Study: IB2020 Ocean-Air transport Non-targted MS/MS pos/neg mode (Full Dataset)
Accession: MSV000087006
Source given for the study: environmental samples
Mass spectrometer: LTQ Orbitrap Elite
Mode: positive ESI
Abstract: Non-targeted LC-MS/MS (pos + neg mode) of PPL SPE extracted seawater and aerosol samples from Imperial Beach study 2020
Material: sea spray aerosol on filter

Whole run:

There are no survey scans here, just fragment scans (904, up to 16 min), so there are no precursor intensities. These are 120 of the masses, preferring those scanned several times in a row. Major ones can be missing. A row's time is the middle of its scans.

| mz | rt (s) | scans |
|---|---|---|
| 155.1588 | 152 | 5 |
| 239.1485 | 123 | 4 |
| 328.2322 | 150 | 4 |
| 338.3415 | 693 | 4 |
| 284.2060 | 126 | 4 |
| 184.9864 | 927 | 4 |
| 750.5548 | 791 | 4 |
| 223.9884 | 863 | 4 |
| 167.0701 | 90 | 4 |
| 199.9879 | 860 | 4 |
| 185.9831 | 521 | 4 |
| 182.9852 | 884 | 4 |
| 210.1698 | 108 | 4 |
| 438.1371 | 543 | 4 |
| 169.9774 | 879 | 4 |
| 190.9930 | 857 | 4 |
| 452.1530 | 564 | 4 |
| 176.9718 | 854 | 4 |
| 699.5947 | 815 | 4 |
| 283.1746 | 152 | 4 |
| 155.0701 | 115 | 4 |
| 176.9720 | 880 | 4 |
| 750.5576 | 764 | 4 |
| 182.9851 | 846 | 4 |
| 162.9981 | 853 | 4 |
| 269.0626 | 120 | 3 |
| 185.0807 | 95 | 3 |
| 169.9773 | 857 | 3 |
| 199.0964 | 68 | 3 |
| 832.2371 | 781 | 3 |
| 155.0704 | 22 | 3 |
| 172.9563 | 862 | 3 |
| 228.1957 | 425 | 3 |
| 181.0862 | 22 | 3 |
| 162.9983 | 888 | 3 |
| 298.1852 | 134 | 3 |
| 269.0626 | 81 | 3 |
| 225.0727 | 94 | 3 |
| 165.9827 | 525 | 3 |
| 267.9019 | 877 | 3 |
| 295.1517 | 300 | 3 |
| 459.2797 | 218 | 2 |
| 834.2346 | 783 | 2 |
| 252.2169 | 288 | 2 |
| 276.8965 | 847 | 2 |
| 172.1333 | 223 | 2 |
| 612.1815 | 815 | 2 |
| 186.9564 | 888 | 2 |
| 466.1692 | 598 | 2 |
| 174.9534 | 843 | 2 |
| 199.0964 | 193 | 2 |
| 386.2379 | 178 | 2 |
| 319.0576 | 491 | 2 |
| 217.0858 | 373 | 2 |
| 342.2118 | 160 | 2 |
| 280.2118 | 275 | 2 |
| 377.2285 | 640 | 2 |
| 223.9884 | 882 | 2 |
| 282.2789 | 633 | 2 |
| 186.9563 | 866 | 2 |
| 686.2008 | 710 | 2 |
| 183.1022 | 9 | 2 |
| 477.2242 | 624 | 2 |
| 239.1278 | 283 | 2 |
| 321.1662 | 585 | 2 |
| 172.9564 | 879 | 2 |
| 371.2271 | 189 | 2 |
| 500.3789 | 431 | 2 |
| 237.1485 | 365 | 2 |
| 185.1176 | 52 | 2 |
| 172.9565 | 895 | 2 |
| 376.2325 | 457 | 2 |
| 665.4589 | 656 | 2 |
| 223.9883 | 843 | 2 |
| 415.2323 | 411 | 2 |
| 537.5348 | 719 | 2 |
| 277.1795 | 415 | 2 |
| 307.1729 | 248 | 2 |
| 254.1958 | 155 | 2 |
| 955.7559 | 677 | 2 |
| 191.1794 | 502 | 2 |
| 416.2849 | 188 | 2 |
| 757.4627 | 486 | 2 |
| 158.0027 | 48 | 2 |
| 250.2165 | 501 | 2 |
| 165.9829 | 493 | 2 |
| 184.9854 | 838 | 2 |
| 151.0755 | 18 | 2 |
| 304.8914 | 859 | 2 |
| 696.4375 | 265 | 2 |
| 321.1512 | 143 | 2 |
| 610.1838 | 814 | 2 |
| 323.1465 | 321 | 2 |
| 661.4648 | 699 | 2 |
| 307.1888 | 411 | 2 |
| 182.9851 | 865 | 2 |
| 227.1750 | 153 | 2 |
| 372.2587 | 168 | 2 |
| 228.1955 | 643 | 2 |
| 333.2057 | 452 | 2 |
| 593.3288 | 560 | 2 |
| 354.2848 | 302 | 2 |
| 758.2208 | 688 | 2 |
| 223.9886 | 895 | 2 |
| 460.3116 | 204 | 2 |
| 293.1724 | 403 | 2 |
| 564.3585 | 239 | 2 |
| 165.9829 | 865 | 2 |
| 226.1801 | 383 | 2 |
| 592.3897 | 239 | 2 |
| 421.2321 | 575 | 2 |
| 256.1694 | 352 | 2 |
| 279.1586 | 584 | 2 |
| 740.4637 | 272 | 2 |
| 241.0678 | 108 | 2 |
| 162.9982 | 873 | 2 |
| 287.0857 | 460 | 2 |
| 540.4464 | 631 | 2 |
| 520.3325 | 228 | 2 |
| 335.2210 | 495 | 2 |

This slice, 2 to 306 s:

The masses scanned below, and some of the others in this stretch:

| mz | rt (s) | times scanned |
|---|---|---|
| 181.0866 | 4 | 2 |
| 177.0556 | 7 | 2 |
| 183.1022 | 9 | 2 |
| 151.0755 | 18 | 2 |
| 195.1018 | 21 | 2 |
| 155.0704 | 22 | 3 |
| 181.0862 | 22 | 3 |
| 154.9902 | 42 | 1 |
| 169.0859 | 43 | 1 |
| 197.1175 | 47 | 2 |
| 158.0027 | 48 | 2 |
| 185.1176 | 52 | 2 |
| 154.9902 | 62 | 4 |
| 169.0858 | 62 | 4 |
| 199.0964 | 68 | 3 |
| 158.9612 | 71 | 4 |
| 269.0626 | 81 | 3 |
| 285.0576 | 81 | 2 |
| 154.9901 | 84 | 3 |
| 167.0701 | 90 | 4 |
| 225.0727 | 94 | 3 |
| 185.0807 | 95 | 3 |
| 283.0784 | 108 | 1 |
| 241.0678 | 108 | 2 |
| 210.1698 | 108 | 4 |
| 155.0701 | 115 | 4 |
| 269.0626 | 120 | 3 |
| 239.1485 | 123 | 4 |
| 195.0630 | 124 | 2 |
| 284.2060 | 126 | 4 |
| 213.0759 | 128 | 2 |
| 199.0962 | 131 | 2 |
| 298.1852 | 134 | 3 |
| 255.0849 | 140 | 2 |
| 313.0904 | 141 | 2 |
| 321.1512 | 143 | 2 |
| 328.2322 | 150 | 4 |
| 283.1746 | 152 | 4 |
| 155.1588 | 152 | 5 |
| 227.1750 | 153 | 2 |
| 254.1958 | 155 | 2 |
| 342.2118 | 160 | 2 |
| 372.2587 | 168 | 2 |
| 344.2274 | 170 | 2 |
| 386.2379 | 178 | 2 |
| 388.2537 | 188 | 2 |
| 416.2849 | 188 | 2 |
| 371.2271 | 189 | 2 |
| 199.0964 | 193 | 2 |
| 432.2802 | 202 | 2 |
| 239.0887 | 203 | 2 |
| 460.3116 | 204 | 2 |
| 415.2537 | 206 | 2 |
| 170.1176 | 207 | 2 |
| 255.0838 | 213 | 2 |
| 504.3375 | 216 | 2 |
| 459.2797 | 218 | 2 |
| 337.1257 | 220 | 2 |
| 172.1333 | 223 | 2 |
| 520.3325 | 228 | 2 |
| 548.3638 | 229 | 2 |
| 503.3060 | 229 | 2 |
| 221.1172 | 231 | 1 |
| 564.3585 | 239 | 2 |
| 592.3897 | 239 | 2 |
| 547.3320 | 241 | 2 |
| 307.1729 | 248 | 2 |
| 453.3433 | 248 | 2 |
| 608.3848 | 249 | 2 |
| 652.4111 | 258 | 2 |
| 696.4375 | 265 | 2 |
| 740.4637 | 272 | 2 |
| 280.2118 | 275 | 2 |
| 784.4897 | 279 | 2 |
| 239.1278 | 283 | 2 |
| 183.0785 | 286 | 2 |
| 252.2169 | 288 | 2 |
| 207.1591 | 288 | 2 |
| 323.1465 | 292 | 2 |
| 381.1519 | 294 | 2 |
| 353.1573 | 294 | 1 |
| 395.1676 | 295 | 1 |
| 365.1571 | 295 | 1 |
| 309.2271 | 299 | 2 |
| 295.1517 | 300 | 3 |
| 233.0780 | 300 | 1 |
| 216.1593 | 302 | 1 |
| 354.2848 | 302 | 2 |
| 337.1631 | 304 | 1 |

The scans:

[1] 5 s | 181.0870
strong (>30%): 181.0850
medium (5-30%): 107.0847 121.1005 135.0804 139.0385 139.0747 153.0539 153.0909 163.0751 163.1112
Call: Neutral losses: H2O to 163.0751, CO to 153.0909, CH2O2 to 135.0804. Low-mass fragments fit 153.0909 C9H13O2+, 153.0539 C8H9O3+, 139.0385 C7H7O3+, 135.0804 C9H11O+, 121.1005 C9H13+, 107.0847 C8H11+.

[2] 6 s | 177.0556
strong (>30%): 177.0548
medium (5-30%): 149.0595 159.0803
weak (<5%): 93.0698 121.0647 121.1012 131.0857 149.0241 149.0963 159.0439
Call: Neutral losses: H2O to 159.0439, CO to 149.0595, C2H4 to 149.0241. Low-mass fragments fit 121.0647 C8H9O+.

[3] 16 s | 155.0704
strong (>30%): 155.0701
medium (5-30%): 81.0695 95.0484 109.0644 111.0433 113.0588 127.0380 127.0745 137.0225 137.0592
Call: Likely formula C8H10O3 ([M+H]+, ion C8H11O3+).
Peak formulas, by exact mass:
m/z 155.0701 precursor
m/z 137.0592 C8H9O2+ (loss of H2O)
m/z 127.0745 C7H11O2+ (loss of CO)
m/z 127.0380 C6H7O3+ (loss of C2H4)
m/z 113.0588 C6H9O2+ (loss of C2H2O)
m/z 111.0433 C6H7O2+ (loss of C2H4O)
m/z 109.0644 C7H9O+ (loss of CH2O2)
m/z 95.0484 C6H7O+ (loss of C2H4O2)
m/z 81.0695 C6H9+ (loss of C2H2O3)

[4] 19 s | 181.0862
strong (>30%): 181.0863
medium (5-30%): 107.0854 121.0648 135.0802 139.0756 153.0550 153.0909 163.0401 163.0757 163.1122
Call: Likely formula C10H12O3 ([M+H]+, ion C10H13O3+).
Peak formulas, by exact mass:
m/z 181.0863 precursor
m/z 163.0757 C10H11O2+ (loss of H2O)
m/z 153.0909 C9H13O2+ (loss of CO)
m/z 153.0550 C8H9O3+ (loss of C2H4)
m/z 139.0756 C8H11O2+ (loss of C2H2O)
m/z 135.0802 C9H11O+ (loss of CH2O2)
m/z 121.0648 C8H9O+ (loss of C2H4O2)
m/z 107.0854 C8H11+ (loss of C2H2O3)

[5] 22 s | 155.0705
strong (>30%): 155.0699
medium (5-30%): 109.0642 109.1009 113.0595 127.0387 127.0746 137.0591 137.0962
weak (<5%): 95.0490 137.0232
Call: Level 3: related to the [M+H-H2O]+ ion of 3,4-dihydroxyphenylglycol, OCC(O)c1ccc(O)c(O)c1, with +H2 (+2.0157 Da). Ion formula C8H11O3+. The link is tentative.
Peak formulas, by exact mass:
m/z 155.0699 precursor
m/z 137.0591 C8H9O2+ (loss of H2O)
m/z 127.0746 C7H11O2+ (loss of CO)
m/z 113.0595 C6H9O2+ (loss of C2H2O)
m/z 109.0642 C7H9O+ (loss of CH2O2)
m/z 95.0490 C6H7O+ (loss of C2H4O2)

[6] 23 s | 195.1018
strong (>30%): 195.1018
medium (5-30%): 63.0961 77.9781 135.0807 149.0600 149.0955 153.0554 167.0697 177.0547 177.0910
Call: Likely formula C11H14O3 ([M+H]+, ion C11H15O3+). A better scan would help confirm this.
Peak formulas, by exact mass:
m/z 195.1018 precursor
m/z 177.0910 C11H13O2+ (loss of H2O)
m/z 167.0697 C9H11O3+ (loss of C2H4)
m/z 149.0955 C10H13O+ (loss of CH2O2)
m/z 149.0600 C9H9O2+ (loss of C2H6O)
m/z 135.0807 C9H11O+ (loss of C2H4O2)

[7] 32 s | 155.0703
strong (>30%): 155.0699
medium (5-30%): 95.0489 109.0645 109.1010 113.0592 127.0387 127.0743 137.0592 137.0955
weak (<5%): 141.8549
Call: Likely formula C8H10O3 ([M+H]+, ion C8H11O3+).
Peak formulas, by exact mass:
m/z 155.0699 precursor
m/z 137.0592 C8H9O2+ (loss of H2O)
m/z 127.0743 C7H11O2+ (loss of CO)
m/z 127.0387 C6H7O3+ (loss of C2H4)
m/z 113.0592 C6H9O2+ (loss of C2H2O)
m/z 109.0645 C7H9O+ (loss of CH2O2)
m/z 95.0489 C6H7O+ (loss of C2H4O2)

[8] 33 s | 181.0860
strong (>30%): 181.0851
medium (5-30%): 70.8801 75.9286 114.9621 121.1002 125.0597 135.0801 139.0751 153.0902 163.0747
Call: [M+H]+ of C10H12O3; best candidate, uncertain: Anisyl acetate, COc1ccc(COC(C)=O)cc1.
Possible structures for C10H12O3 [M+H]+ (probability):
Anisyl acetate, COc1ccc(COC(C)=O)cc1 (59%)
something else (41%)
Peak formulas, by exact mass:
m/z 181.0851 precursor
m/z 163.0747 C10H11O2+ (loss of H2O)
m/z 153.0902 C9H13O2+ (loss of CO)
m/z 139.0751 C8H11O2+ (loss of C2H2O)
m/z 135.0801 C9H11O+ (loss of CH2O2)
m/z 125.0597 C7H9O2+ (loss of C3H4O)

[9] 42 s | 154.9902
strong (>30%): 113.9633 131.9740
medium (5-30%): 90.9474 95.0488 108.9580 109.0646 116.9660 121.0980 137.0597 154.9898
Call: Likely inorganic or metal-containing ion.

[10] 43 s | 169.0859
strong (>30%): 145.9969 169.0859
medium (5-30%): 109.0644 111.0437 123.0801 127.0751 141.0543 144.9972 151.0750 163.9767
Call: Likely formula C9H12O3 ([M+H]+, ion C9H13O3+).
Peak formulas, by exact mass:
m/z 169.0859 precursor
m/z 151.0750 C9H11O2+ (loss of H2O)
m/z 141.0543 C7H9O3+ (loss of C2H4)
m/z 127.0751 C7H11O2+ (loss of C2H2O)
m/z 123.0801 C8H11O+ (loss of CH2O2)
m/z 111.0437 C6H7O2+ (loss of C3H6O)
m/z 109.0644 C7H9O+ (loss of C2H4O2)

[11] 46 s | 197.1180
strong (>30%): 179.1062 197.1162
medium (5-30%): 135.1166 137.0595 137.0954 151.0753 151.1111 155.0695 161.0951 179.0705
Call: Likely Loliolide, CC1(C)CC(O)CC2(C)OC(=O)C=C12 or a close isomer (C11H16O3, [M+H]+). Likely class: Benzofurans.
Possible structures for C11H16O3 [M+H]+ (probability):
Loliolide, CC1(C)CC(O)CC2(C)OC(=O)C=C12 (42%)
something else (58%)
Peak formulas, by exact mass:
m/z 197.1162 precursor
m/z 179.1062 C11H15O2+ (loss of H2O)
m/z 161.0951 C11H13O+ (loss of 2 H2O)
m/z 155.0695 C8H11O3+ (loss of C3H6)
m/z 151.1111 C10H15O+ (loss of CH2O2)
m/z 151.0753 C9H11O2+ (loss of C2H6O)
m/z 137.0954 C9H13O+ (loss of C2H4O2)
m/z 137.0595 C8H9O2+ (loss of C3H8O)
m/z 135.1166 C10H15+ (loss of CH2O3)

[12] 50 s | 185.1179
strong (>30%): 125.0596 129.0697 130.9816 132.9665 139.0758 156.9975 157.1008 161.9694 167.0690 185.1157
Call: Ion formula probably C10H17O3+. A better scan would help confirm this.

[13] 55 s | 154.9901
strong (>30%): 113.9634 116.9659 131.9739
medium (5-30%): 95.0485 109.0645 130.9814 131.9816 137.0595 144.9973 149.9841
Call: Likely inorganic or metal-containing ion.

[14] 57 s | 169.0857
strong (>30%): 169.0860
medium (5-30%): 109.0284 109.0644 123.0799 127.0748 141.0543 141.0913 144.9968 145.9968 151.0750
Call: Likely formula C9H12O3 ([M+H]+, ion C9H13O3+).
Peak formulas, by exact mass:
m/z 169.0860 precursor
m/z 151.0750 C9H11O2+ (loss of H2O)
m/z 141.0913 C8H13O2+ (loss of CO)
m/z 141.0543 C7H9O3+ (loss of C2H4)
m/z 127.0748 C7H11O2+ (loss of C2H2O)
m/z 123.0799 C8H11O+ (loss of CH2O2)
m/z 109.0644 C7H9O+ (loss of C2H4O2)
m/z 109.0284 C6H5O2+ (loss of C3H8O)

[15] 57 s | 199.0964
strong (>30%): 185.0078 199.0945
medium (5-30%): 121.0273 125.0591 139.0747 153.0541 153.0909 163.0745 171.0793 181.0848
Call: Ion formula C10H15O4+; adduct and structure open.

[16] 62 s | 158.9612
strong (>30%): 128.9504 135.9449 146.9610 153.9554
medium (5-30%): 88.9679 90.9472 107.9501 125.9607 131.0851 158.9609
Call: Likely inorganic or metal-containing ion.

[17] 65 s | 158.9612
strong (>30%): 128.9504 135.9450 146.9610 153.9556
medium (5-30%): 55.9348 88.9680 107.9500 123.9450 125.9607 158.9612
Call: Likely inorganic or metal-containing ion.

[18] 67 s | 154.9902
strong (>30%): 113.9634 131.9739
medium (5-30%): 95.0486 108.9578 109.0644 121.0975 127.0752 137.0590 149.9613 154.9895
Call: Likely inorganic or metal-containing ion.

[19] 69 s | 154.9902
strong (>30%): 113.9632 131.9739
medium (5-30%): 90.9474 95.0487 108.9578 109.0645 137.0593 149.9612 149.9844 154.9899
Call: Likely inorganic or metal-containing ion.

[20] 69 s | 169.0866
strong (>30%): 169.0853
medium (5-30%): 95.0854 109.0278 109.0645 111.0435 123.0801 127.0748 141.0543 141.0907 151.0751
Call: Likely formula C9H12O3 ([M+H]+, ion C9H13O3+).
Possible structures for C9H12O3 [M+H]+ (probability):
3-methyl-2-(3-oxobutyl)-2H-furan-5-one, CC(=O)CCC1OC(=O)C=C1C (13%)
3,5-dimethyl-5-(2-oxopropyl)furan-2-one, CC(=O)CC1(C)C=C(C)C(=O)O1 (4%)
8-oxaspiro[4.5]decane-7,9-dione, O=C1CC2(CCCC2)CC(=O)O1 (3%)
something else (80%)
Peak formulas, by exact mass:
m/z 169.0853 precursor
m/z 151.0751 C9H11O2+ (loss of H2O)
m/z 141.0907 C8H13O2+ (loss of CO)
m/z 141.0543 C7H9O3+ (loss of C2H4)
m/z 127.0748 C7H11O2+ (loss of C2H2O)
m/z 123.0801 C8H11O+ (loss of CH2O2)
m/z 111.0435 C6H7O2+ (loss of C3H6O)
m/z 109.0645 C7H9O+ (loss of C2H4O2)
m/z 109.0278 C6H5O2+ (loss of C3H8O)
m/z 95.0854 C7H11+ (loss of C2H2O3)

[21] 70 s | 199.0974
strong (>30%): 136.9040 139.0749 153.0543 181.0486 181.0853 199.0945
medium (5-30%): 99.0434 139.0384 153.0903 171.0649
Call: Neutral losses: C2H4 to 171.0649, C2H6O to 153.0543, C2H4O2 to 139.0749. Low-mass fragments fit 171.0649 C8H11O4+, 153.0543 C8H9O3+, 139.0384 C7H7O3+, 99.0434 C5H7O2+.

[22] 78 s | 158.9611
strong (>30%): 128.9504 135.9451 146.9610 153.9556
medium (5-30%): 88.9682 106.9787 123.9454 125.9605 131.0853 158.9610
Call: Likely inorganic or metal-containing ion.

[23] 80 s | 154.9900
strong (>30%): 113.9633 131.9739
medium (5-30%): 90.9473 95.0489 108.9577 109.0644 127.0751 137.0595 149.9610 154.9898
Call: Likely inorganic or metal-containing ion.

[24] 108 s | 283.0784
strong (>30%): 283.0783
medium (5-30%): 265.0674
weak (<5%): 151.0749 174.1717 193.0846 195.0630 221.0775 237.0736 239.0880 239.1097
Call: Likely formula C11H16O7 ([M+Na]+, ion C11H16NaO7+).
Peak formulas, by exact mass:
m/z 283.0783 precursor
m/z 265.0674 C11H14NaO6+ (loss of H2O)
m/z 239.0880 C10H16NaO5+ (loss of CO2)
m/z 237.0736 C10H14NaO5+ (loss of CH2O2)
m/z 221.0775 C10H14NaO4+ (loss of CH2O3)
m/z 195.0630 C8H12NaO4+ (loss of C3H4O3)
m/z 151.0749 C9H11O2+

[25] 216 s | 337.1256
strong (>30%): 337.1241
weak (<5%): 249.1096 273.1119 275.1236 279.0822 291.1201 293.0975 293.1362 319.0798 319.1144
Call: Likely formula C15H22O7 ([M+Na]+, ion C15H22NaO7+).
Peak formulas, by exact mass:
m/z 337.1241 precursor
m/z 319.1144 C15H20NaO6+ (loss of H2O)
m/z 293.1362 C14H22NaO5+ (loss of CO2)
m/z 291.1201 C14H20NaO5+ (loss of CH2O2)
m/z 279.0822 C12H16NaO6+ (loss of C3H6O)
m/z 249.1096 C12H18NaO4+ (loss of C3H4O3)

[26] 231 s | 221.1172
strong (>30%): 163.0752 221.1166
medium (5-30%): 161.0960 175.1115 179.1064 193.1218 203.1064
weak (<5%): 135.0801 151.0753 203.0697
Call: Level 3: related to the [M+H-H2O]+ ion of Gamma-CEHC, Cc1c(O)cc2c(c1C)OC(C)(CCC(=O)O)CC2, with -C2H2 (-26.0157 Da). Ion formula C13H17O3+. Treat the relationship as a lead only.
Peak formulas, by exact mass:
m/z 221.1166 precursor
m/z 203.1064 C13H15O2+ (loss of H2O)
m/z 193.1218 C12H17O2+ (loss of CO)
m/z 179.1064 C11H15O2+ (loss of C2H2O)
m/z 175.1115 C12H15O+ (loss of CH2O2)
m/z 163.0752 C10H11O2+ (loss of C3H6O)
m/z 161.0960 C11H13O+ (loss of C2H4O2)
m/z 151.0753 C9H11O2+ (loss of C4H6O)
m/z 135.0801 C9H11O+ (loss of C4H6O2)

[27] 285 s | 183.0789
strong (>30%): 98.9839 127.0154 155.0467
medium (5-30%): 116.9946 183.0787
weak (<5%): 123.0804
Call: [M+H]+ of C6H15O4P: Triethyl phosphate, CCOP(=O)(OCC)OCC. Likely class: Organic phosphoric acids and derivatives.
Possible structures for C6H15O4P [M+H]+ (probability):
Triethyl phosphate, CCOP(=O)(OCC)OCC (97%)
something else (3%)
Peak formulas, by exact mass:
m/z 183.0787 precursor
m/z 155.0467 C4H12O4P+ (loss of C2H4)
m/z 127.0154 C2H8O4P+ (loss of C4H8)
m/z 98.9839 H4O4P+ (loss of C6H12)

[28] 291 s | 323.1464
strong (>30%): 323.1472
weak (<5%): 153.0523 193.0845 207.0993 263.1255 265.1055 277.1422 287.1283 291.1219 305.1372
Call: Ion formula C15H24NaO6+; adduct and structure open. A better scan would help confirm this.

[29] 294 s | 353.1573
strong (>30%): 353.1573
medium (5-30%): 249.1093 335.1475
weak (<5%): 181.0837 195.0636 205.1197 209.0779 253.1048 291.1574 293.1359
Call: Ion formula probably C16H26NaO7+.
Peak formulas, by exact mass:
m/z 353.1573 precursor
m/z 293.1359 C14H22NaO5+ (loss of C2H4O2)
m/z 253.1048 C11H18NaO5+
m/z 249.1093 C12H18NaO4+
m/z 209.0779 C9H14NaO4+
m/z 205.1197 C11H18NaO2+
m/z 181.0837 C8H14NaO3+

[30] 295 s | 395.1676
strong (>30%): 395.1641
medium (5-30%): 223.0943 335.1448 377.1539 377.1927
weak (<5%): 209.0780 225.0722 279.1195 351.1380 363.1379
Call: Neutral losses: C2H4O2 to 335.1448.

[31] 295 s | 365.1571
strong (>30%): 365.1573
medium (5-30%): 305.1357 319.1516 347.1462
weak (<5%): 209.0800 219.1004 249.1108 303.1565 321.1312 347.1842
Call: Likely formula C17H26O7 ([M+Na]+, ion C17H26NaO7+).
Peak formulas, by exact mass:
m/z 365.1573 precursor
m/z 347.1462 C17H24NaO6+ (loss of H2O)
m/z 321.1312 C15H22NaO6+ (loss of C2H4O)
m/z 319.1516 C16H24NaO5+ (loss of CH2O2)
m/z 305.1357 C15H22NaO5+ (loss of C2H4O2)
m/z 303.1565 C16H24NaO4+ (loss of CH2O3)
m/z 249.1108 C14H17O4+
m/z 219.1004 C13H15O3+
m/z 209.0800 C11H13O4+

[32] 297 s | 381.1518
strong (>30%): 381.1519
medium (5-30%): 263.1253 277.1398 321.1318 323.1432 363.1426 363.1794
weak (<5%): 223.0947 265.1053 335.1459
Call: Likely formula C17H26O8 ([M+Na]+, ion C17H26NaO8+).
Peak formulas, by exact mass:
m/z 381.1519 precursor
m/z 335.1459 C16H24NaO6+ (loss of CH2O2)
m/z 321.1318 C17H21O6+
m/z 277.1398 C14H22NaO4+
m/z 263.1253 C13H20NaO4+

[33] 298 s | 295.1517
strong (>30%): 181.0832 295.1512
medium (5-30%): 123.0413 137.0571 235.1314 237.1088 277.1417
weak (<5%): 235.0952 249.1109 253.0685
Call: Ion formula probably C14H24NaO5+. A better scan would help confirm this.
Peak formulas, by exact mass:
m/z 295.1512 precursor
m/z 237.1088 C11H18NaO4+ (loss of C3H6O)
m/z 235.1314 C14H19O3+
m/z 181.0832 C8H14NaO3+
m/z 137.0571 C6H10NaO2+
m/z 123.0413 C5H8NaO2+

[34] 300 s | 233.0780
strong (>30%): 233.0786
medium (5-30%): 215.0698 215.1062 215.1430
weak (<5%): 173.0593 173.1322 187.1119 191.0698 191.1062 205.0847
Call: Ion formula C11H14NaO4+; adduct and structure open. This ion alone may not settle the call.

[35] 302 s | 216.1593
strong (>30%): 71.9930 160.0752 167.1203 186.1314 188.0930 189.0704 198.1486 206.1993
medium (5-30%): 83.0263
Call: Ion formula probably C11H22NO3+.

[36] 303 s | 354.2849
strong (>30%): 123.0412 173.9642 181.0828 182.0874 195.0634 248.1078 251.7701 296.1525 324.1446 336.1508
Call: Ion formula C17H40NO6+; adduct and structure open. A better scan would help confirm this.

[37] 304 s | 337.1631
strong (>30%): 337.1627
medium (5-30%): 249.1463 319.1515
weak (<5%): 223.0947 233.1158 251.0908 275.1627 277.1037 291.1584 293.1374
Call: Likely formula C16H26O6 ([M+Na]+, ion C16H26NaO6+). A better scan would help confirm this.
Peak formulas, by exact mass:
m/z 337.1627 precursor
m/z 319.1515 C16H24NaO5+ (loss of H2O)
m/z 277.1037 C13H18NaO5+ (loss of C3H8O)
m/z 249.1463 C13H22NaO3+ (loss of C3H4O3)
m/z 233.1158 C14H17O3+

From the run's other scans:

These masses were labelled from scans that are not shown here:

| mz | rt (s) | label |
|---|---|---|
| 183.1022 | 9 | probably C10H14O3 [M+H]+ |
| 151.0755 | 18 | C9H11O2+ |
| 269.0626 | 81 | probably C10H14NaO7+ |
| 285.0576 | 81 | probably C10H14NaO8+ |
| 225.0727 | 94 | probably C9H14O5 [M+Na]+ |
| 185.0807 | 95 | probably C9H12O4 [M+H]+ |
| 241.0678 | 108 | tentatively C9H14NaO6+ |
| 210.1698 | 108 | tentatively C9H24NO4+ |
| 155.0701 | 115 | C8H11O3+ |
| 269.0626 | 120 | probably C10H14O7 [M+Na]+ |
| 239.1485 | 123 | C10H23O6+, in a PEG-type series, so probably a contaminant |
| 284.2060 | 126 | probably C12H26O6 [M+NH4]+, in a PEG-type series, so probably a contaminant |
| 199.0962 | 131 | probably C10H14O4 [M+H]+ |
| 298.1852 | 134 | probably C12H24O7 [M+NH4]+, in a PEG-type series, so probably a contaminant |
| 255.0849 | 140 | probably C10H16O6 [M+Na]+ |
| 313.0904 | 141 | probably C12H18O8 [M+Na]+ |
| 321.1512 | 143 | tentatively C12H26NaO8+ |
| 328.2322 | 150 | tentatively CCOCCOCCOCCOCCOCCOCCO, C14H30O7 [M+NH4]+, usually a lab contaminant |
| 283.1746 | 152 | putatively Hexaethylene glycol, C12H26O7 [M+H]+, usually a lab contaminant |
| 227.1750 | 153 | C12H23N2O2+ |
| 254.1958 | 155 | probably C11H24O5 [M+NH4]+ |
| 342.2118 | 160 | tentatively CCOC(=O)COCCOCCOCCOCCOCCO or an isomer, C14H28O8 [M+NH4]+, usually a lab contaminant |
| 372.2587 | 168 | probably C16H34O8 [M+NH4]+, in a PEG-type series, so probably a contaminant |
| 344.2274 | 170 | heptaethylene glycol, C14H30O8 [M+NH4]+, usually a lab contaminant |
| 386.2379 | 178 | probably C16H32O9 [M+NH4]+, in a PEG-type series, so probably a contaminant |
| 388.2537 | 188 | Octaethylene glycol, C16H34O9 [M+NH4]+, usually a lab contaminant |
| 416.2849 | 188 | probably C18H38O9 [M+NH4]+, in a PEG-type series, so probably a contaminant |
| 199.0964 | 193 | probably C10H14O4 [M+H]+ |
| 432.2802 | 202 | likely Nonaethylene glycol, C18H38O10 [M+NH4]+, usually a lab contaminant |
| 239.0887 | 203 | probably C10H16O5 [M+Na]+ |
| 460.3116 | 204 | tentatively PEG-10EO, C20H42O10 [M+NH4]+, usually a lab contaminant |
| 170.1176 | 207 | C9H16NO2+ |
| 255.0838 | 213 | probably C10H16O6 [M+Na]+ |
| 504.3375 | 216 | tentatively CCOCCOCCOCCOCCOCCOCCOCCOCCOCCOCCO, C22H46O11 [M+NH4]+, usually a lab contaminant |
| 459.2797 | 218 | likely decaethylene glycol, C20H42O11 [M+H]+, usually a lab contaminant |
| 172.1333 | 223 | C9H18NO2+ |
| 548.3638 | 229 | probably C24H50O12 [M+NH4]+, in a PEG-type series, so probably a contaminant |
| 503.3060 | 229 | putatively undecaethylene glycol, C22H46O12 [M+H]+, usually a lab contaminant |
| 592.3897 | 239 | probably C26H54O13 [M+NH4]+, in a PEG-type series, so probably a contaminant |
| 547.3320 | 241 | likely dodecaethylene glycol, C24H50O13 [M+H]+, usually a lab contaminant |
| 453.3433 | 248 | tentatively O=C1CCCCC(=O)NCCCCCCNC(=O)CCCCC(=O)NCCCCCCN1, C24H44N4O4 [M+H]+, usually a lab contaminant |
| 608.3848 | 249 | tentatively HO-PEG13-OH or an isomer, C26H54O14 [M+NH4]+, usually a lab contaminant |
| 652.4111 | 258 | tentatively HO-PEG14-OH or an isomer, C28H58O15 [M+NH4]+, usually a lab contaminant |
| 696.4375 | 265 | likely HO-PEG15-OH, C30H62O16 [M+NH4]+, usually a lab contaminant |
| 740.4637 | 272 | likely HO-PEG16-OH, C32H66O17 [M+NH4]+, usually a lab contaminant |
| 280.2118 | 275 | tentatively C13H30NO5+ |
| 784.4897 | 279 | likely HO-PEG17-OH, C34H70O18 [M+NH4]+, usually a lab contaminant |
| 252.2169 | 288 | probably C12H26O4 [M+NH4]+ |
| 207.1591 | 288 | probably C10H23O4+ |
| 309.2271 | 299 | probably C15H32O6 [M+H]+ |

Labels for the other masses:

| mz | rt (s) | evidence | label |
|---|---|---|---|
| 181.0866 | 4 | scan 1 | unlabelled |
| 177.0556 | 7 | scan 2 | unlabelled |
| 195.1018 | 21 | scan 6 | probably C11H14O3 [M+H]+ |
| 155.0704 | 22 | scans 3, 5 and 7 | probably C8H10O3 [M+H]+ |
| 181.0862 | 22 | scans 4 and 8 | tentatively Anisyl acetate, C10H12O3 [M+H]+ |
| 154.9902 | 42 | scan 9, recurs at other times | probably an inorganic or metal-containing ion (perhaps background, or a peak's tail) |
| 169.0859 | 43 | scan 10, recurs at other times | probably C9H12O3 [M+H]+ (perhaps background, or a peak's tail) |
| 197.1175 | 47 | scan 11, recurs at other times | likely Loliolide or an isomer, C11H16O3 [M+H]+ (perhaps background, or a peak's tail) |
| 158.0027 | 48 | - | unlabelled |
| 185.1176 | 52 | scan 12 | tentatively C10H17O3+ |
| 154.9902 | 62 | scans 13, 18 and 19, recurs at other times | probably an inorganic or metal-containing ion (perhaps background, or a peak's tail) |
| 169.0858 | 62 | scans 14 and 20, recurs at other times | probably C9H12O3 [M+H]+ (perhaps background, or a peak's tail) |
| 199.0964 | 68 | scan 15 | probably C10H15O4+ |
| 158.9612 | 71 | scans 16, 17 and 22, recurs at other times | probably an inorganic or metal-containing ion (perhaps background, or a peak's tail) |
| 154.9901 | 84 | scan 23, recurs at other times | probably an inorganic or metal-containing ion (perhaps background, or a peak's tail) |
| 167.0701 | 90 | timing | probably [M+H-H2O]+ of the molecule that gives 185.0807 (C9H12O4) |
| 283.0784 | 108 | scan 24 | probably C11H16O7 [M+Na]+ |
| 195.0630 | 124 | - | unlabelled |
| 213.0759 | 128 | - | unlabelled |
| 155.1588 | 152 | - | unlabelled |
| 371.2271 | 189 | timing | probably [M+H]+ of the molecule that gives 388.2537 (Octaethylene glycol), usually a lab contaminant |
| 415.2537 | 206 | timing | probably [M+H]+ of the molecule that gives 432.2802 (likely Nonaethylene glycol), usually a lab contaminant |
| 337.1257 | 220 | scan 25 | probably C15H22O7 [M+Na]+ |
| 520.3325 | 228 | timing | probably [M+NH4]+ of the molecule that gives 503.3060 (putatively undecaethylene glycol), usually a lab contaminant |
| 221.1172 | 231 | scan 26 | C13H17O3+ |
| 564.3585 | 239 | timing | probably [M+NH4]+ of the molecule that gives 547.3320 (likely dodecaethylene glycol), usually a lab contaminant |
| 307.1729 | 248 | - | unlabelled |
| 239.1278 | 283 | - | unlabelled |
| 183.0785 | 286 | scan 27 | Triethyl phosphate, C6H15O4P [M+H]+, usually a lab contaminant |
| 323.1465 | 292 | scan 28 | probably C15H24NaO6+ |
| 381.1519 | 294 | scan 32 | probably C17H26O8 [M+Na]+ |
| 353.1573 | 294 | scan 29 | tentatively C16H26NaO7+ |
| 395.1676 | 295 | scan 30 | unlabelled |
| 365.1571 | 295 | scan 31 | probably C17H26O7 [M+Na]+ |
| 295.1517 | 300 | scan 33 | tentatively C14H24NaO5+ |
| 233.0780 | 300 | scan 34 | probably C11H14NaO4+ |
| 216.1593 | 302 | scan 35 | tentatively C11H22NO3+ |
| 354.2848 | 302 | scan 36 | probably C17H40NO6+ |
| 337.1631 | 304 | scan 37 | probably C16H26O6 [M+Na]+ |

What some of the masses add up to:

- At 95 s, 2 masses probably come from one molecule, C9H12O4: 185.0807 [M+H]+ and 167.0701 [M+H-H2O]+.
- At 188 s, 2 masses probably come from one molecule, Octaethylene glycol (C16H34O9), usually a lab contaminant: 388.2537 [M+NH4]+ and 371.2271 [M+H]+.
- At 202 s, 2 masses probably come from one molecule, likely Nonaethylene glycol (C18H38O10), usually a lab contaminant: 432.2802 [M+NH4]+ and 415.2537 [M+H]+.
- At 229 s, 2 masses probably come from one molecule, putatively undecaethylene glycol (C22H46O12), usually a lab contaminant: 503.3060 [M+H]+ and 520.3325 [M+NH4]+.
- At 241 s, 2 masses probably come from one molecule, likely dodecaethylene glycol (C24H50O13), usually a lab contaminant: 547.3320 [M+H]+ and 564.3585 [M+NH4]+.